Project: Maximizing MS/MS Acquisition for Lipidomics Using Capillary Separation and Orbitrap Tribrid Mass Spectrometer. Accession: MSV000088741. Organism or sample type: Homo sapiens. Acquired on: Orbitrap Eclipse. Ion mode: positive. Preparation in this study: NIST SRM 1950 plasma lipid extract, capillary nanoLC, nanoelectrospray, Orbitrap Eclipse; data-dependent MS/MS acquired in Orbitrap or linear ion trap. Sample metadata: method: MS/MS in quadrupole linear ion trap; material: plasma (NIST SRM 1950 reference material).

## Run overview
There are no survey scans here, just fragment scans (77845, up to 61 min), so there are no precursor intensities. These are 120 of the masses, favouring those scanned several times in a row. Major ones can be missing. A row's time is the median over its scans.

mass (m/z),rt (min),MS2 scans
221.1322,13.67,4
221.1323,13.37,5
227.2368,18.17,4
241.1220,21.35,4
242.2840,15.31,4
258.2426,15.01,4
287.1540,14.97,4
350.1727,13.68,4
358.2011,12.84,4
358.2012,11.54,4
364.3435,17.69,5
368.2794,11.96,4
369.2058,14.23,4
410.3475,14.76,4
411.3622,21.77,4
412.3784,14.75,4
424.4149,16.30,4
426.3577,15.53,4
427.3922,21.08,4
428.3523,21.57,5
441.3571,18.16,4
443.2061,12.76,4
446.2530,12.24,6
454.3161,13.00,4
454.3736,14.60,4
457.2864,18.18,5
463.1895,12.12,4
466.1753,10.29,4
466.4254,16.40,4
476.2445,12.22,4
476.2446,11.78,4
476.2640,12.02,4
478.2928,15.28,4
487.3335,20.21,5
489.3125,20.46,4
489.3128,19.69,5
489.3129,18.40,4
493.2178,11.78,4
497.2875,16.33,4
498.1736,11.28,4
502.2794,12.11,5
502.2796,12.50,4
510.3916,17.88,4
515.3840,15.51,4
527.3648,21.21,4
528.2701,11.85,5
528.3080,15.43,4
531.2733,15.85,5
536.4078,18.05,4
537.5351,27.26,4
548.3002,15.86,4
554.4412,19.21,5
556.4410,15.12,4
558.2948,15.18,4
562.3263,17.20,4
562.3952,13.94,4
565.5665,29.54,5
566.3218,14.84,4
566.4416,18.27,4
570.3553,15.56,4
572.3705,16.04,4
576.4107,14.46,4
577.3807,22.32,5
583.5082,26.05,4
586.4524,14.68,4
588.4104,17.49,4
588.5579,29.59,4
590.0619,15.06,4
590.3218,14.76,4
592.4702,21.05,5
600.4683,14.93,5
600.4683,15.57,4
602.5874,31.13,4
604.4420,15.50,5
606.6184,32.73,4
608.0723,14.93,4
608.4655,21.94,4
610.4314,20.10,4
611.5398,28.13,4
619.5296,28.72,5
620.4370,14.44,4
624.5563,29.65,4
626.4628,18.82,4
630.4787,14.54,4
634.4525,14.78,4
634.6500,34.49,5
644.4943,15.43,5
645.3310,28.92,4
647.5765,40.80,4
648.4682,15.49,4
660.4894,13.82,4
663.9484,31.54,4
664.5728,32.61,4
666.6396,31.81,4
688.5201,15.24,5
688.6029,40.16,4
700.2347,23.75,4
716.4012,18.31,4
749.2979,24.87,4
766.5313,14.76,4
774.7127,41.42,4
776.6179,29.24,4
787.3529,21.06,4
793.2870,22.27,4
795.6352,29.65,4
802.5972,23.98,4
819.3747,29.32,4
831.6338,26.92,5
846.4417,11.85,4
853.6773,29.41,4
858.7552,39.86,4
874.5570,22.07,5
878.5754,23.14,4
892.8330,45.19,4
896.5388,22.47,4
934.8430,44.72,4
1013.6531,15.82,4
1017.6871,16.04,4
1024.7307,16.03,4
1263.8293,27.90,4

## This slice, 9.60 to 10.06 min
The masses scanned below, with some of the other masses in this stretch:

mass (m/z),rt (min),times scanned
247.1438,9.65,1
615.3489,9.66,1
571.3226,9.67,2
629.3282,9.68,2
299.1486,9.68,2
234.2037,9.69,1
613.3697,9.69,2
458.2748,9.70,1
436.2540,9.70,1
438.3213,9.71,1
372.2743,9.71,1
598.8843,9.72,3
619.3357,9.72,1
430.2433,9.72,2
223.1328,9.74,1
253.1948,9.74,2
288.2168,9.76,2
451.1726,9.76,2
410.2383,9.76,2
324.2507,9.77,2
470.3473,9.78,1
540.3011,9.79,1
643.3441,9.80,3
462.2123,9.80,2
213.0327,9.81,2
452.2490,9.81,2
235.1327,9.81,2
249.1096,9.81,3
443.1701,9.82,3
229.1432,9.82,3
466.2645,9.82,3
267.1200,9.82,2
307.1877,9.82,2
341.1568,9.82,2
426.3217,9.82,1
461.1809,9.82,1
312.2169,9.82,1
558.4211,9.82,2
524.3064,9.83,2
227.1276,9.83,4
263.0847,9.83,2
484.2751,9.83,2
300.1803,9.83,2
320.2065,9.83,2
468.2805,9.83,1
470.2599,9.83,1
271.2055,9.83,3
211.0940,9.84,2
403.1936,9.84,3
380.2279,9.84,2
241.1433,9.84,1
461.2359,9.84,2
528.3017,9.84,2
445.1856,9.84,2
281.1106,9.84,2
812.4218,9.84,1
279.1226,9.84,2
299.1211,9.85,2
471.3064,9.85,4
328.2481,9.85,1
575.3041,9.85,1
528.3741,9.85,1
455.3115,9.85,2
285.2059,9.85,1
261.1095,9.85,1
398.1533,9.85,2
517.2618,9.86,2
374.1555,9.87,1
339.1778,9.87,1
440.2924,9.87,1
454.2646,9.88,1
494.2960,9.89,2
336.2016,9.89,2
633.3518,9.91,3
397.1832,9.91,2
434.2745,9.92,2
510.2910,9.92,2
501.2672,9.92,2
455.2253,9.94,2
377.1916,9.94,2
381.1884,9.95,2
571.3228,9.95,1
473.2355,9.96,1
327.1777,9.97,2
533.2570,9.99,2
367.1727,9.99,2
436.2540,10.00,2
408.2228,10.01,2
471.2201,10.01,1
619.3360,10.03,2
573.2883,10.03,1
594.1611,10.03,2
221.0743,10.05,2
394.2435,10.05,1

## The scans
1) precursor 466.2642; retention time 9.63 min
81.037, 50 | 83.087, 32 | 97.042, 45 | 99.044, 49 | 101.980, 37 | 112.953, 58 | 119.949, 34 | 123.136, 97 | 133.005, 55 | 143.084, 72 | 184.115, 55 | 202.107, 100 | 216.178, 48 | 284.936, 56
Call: Not annotated.

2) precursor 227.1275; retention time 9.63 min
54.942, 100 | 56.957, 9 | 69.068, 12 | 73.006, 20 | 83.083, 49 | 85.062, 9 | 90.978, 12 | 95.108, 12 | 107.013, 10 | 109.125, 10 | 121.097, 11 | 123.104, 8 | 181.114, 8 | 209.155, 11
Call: Composition C12H19O4+; not identified further. This scan alone may not settle the call. Some main peaks are unassigned, so the spectrum may be mixed.

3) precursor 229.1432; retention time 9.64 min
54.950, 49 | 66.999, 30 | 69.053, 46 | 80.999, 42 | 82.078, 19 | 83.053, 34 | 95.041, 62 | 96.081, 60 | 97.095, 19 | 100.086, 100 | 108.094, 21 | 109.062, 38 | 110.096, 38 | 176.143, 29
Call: Not annotated.

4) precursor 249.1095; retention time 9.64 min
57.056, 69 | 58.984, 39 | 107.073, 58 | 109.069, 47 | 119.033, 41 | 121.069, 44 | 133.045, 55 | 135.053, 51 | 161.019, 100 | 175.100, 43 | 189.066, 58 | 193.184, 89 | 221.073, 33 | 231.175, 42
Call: Best ion formula, uncertain: C12H18NaO4+. Another ion of the same compound would help confirm this. Some main peaks are unassigned, so the spectrum may be mixed.

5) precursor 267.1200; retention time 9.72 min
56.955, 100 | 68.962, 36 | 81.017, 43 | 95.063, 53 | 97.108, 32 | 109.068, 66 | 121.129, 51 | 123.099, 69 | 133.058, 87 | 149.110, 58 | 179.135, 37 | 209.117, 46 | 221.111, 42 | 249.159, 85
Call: Unknown.

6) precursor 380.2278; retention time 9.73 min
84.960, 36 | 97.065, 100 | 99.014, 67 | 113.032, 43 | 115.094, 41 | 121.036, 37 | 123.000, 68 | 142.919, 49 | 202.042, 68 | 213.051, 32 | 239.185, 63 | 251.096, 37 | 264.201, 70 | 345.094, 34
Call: No annotation.

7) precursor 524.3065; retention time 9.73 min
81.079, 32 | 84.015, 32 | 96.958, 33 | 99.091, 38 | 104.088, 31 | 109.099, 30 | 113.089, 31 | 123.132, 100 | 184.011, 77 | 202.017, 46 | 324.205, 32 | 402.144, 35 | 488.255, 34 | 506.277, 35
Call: No annotation.

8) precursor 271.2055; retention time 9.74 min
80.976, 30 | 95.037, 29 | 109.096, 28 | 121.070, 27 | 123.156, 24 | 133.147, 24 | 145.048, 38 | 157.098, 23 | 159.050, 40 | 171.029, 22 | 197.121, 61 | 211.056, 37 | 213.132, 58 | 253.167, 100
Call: Not annotated.

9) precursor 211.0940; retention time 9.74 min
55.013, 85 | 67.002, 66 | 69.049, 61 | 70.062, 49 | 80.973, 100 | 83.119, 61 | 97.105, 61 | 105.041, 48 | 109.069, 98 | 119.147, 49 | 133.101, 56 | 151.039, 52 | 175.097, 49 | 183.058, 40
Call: Best ion formula, uncertain: C9H16NaO4+. Some main peaks are unassigned, so the spectrum may be mixed.

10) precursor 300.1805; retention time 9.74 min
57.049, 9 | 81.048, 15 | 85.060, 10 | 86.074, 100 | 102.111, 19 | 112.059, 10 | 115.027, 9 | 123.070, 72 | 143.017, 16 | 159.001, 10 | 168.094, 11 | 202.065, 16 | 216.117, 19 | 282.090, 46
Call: Best ion formula, uncertain: C15H26NO5+. This scan alone may not settle the call. Some main peaks are unassigned, so the spectrum may be mixed.

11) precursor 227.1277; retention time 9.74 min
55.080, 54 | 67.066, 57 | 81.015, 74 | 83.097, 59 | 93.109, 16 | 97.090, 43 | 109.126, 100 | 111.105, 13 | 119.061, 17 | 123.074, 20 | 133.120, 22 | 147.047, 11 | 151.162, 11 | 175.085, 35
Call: Composition C12H19O4+; not identified further. This scan alone may not settle the call. Some main peaks are unassigned, so the spectrum may be mixed.

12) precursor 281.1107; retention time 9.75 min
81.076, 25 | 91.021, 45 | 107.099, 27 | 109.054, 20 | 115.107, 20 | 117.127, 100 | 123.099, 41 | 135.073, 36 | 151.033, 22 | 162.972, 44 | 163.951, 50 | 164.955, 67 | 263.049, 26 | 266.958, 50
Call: No confident match or formula.

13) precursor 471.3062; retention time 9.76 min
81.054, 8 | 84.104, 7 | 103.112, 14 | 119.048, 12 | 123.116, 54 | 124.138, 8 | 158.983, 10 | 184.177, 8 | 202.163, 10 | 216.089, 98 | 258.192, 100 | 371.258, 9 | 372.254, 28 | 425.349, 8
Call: Unassigned.

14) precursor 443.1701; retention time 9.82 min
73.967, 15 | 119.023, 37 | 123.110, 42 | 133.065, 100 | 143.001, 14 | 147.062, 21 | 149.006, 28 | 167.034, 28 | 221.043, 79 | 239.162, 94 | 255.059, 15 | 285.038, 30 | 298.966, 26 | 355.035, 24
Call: Best ion formula, uncertain: C24H27O8+.

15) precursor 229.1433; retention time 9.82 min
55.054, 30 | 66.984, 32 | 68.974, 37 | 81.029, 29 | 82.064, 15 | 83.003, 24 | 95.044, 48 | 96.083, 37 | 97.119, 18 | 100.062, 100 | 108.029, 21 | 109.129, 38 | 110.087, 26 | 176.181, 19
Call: Composition C12H21O4+; not identified further. This scan alone may not settle the call. Some main peaks are unassigned, so the spectrum may be mixed.

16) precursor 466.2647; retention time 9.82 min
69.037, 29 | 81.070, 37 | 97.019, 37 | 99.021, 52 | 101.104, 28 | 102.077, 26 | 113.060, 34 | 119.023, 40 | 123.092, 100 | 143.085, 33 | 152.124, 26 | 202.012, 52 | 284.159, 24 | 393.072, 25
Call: No annotation.

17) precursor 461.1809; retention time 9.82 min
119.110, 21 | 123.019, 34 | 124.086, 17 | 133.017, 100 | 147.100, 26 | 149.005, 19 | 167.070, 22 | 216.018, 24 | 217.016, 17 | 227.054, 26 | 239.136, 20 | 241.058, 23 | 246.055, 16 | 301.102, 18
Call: Unassigned.

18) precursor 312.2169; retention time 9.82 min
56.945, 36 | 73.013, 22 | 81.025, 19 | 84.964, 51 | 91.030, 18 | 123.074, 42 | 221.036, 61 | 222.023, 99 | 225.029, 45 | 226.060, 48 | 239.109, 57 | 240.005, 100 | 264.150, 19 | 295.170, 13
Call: Best ion formula, uncertain: C17H30NO4+. This scan alone may not settle the call. Some main peaks are unassigned, so the spectrum may be mixed.

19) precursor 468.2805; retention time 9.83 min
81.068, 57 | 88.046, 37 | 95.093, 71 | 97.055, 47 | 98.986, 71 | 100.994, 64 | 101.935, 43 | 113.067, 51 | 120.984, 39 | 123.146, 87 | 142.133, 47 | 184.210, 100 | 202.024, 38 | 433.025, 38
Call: Unassigned.

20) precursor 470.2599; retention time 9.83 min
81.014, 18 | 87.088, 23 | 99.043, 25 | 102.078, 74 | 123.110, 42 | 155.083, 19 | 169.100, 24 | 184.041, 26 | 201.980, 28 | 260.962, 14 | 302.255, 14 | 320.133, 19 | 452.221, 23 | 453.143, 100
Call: Unknown.

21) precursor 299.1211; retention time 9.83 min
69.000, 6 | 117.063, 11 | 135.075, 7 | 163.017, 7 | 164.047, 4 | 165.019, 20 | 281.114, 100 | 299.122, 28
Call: Composition C17H19N2OS+; not identified further. This scan alone may not settle the call.

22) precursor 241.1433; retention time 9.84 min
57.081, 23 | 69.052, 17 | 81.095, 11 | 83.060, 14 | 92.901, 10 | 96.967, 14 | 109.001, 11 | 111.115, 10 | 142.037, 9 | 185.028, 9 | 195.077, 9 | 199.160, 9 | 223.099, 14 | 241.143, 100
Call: Unassigned.

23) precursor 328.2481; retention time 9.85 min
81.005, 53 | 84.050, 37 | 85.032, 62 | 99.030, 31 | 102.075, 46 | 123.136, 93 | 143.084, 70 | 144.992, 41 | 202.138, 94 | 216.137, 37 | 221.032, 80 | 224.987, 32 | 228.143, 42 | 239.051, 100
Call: Best ion formula, uncertain: C18H34NO4+. Some main peaks are unassigned, so the spectrum may be mixed.

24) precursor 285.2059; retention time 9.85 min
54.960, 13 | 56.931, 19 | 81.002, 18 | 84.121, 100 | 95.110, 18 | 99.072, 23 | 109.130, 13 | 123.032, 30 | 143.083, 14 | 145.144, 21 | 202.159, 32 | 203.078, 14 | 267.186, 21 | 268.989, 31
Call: Unassigned.

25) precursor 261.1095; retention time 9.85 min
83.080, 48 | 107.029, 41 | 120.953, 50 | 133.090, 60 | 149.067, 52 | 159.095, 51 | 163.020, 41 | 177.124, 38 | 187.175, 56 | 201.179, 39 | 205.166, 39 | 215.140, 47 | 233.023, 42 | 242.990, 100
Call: Not annotated.

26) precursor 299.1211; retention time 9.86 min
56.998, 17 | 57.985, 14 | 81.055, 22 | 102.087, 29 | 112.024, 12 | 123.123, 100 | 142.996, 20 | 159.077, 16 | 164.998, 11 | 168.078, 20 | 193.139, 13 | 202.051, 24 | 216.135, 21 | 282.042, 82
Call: Composition C17H19N2OS+; not identified further. This scan alone may not settle the call. Some main peaks are unassigned, so the spectrum may be mixed.

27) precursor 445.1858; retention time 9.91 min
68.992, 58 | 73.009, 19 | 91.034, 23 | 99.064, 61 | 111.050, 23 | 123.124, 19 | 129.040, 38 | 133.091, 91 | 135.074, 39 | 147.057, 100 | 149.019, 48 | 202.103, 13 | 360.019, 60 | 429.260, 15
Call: Likely siloxane background ion. This scan alone may not settle the call.

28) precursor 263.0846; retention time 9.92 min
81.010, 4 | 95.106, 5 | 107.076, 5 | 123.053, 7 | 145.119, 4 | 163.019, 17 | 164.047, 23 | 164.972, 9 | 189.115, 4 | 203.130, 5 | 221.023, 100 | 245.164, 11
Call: Composition C13H15N2O2S+; not identified further. This scan alone may not settle the call. Some main peaks are unassigned, so the spectrum may be mixed.

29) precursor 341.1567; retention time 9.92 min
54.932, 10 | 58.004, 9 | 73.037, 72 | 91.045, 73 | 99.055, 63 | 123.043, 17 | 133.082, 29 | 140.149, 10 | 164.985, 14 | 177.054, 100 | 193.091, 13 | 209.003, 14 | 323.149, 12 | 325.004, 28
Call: Unassigned.

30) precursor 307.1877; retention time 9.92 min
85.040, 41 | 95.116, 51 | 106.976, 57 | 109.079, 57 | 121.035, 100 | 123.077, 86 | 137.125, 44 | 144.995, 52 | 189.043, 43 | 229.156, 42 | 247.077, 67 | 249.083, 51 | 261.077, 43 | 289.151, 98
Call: No annotation.

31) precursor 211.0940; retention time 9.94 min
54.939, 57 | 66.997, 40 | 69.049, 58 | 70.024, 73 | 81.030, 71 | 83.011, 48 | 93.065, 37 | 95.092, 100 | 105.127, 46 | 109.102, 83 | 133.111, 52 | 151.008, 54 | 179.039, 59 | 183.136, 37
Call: Composition C9H16NaO4+; not identified further. This scan alone may not settle the call.

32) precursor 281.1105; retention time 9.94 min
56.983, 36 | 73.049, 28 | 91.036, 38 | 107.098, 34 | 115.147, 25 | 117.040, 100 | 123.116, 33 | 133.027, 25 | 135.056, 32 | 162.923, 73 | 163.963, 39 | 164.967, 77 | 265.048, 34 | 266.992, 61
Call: No annotation.

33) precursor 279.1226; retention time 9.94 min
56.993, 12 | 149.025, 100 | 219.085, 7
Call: Best ion formula, uncertain: C15H19O5+. Some main peaks are unassigned, so the spectrum may be mixed.

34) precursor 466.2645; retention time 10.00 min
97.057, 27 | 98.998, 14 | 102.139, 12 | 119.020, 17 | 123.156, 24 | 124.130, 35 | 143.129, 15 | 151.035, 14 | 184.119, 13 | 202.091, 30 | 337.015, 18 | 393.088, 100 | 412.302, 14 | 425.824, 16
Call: No confident match or formula.

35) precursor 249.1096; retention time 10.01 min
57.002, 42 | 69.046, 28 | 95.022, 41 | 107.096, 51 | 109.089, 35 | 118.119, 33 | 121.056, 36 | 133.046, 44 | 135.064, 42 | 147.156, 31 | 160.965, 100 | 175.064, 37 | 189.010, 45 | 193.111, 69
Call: Composition C12H18NaO4+; not identified further. Another ion of the same compound would help confirm this. Some main peaks are unassigned, so the spectrum may be mixed.

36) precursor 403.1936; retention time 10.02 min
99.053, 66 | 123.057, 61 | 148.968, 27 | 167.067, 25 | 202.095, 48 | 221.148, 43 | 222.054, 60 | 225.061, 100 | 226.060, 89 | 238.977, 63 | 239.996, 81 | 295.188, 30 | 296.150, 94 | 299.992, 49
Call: Unknown.

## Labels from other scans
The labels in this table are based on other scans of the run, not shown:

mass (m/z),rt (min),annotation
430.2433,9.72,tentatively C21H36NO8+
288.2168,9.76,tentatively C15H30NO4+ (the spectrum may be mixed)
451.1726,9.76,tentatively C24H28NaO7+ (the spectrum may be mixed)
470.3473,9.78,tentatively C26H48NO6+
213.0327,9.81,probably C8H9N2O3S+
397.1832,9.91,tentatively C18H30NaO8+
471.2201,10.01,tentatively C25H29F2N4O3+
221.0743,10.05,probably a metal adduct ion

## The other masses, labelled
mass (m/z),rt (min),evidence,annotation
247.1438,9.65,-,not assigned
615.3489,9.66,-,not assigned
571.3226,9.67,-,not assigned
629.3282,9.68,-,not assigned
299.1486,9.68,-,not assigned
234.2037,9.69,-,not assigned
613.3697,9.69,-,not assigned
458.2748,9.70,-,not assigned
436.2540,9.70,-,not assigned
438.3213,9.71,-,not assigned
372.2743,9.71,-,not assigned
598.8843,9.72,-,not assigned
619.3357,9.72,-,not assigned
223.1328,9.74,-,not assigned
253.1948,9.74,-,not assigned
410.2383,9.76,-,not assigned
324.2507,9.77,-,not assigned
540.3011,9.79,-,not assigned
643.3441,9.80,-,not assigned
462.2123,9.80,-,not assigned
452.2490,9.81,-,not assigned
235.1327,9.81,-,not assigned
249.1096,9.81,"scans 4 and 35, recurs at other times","tentatively C12H18NaO4+ (the spectrum may be mixed) (perhaps background, or a peak's tail)"
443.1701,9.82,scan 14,tentatively C24H27O8+
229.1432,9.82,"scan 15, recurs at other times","probably C12H21O4+ (the spectrum may be mixed) (perhaps background, or a peak's tail)"
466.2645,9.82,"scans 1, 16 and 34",not assigned
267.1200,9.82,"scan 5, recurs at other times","not assigned (perhaps background, or a peak's tail)"
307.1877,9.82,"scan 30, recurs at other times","not assigned (perhaps background, or a peak's tail)"
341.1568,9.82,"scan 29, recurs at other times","not assigned (perhaps background, or a peak's tail)"
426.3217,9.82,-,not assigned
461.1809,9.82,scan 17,not assigned
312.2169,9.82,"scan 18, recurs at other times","tentatively C17H30NO4+ (the spectrum may be mixed) (perhaps background, or a peak's tail)"
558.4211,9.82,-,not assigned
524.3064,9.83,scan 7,not assigned
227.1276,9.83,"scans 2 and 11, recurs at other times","probably C12H19O4+ (the spectrum may be mixed) (perhaps background, or a peak's tail)"
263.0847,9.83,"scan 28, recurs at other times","probably C13H15N2O2S+ (the spectrum may be mixed) (perhaps background, or a peak's tail)"
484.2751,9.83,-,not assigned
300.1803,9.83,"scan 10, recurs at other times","tentatively C15H26NO5+ (the spectrum may be mixed) (perhaps background, or a peak's tail)"
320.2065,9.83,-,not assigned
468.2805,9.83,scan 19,not assigned
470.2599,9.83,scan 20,not assigned
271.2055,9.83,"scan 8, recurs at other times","not assigned (perhaps background, or a peak's tail)"
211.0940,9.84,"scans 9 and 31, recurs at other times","tentatively C9H16NaO4+ (the spectrum may be mixed) (perhaps background, or a peak's tail)"
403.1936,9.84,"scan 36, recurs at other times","not assigned (perhaps background, or a peak's tail)"
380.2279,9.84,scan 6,not assigned
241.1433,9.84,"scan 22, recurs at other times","not assigned (perhaps background, or a peak's tail)"
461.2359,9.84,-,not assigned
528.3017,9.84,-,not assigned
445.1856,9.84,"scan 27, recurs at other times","probably a siloxane background ion (perhaps background, or a peak's tail)"
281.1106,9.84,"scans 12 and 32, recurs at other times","not assigned (perhaps background, or a peak's tail)"
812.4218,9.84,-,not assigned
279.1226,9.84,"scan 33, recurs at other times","tentatively C15H19O5+ (the spectrum may be mixed) (perhaps background, or a peak's tail)"
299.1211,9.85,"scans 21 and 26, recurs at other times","probably C17H19N2OS+ (perhaps background, or a peak's tail)"
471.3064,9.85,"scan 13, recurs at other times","not assigned (perhaps background, or a peak's tail)"
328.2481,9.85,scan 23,tentatively C18H34NO4+ (the spectrum may be mixed)
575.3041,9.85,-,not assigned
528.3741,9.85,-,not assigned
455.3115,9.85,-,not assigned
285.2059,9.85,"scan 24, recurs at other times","not assigned (perhaps background, or a peak's tail)"
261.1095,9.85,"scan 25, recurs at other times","not assigned (perhaps background, or a peak's tail)"
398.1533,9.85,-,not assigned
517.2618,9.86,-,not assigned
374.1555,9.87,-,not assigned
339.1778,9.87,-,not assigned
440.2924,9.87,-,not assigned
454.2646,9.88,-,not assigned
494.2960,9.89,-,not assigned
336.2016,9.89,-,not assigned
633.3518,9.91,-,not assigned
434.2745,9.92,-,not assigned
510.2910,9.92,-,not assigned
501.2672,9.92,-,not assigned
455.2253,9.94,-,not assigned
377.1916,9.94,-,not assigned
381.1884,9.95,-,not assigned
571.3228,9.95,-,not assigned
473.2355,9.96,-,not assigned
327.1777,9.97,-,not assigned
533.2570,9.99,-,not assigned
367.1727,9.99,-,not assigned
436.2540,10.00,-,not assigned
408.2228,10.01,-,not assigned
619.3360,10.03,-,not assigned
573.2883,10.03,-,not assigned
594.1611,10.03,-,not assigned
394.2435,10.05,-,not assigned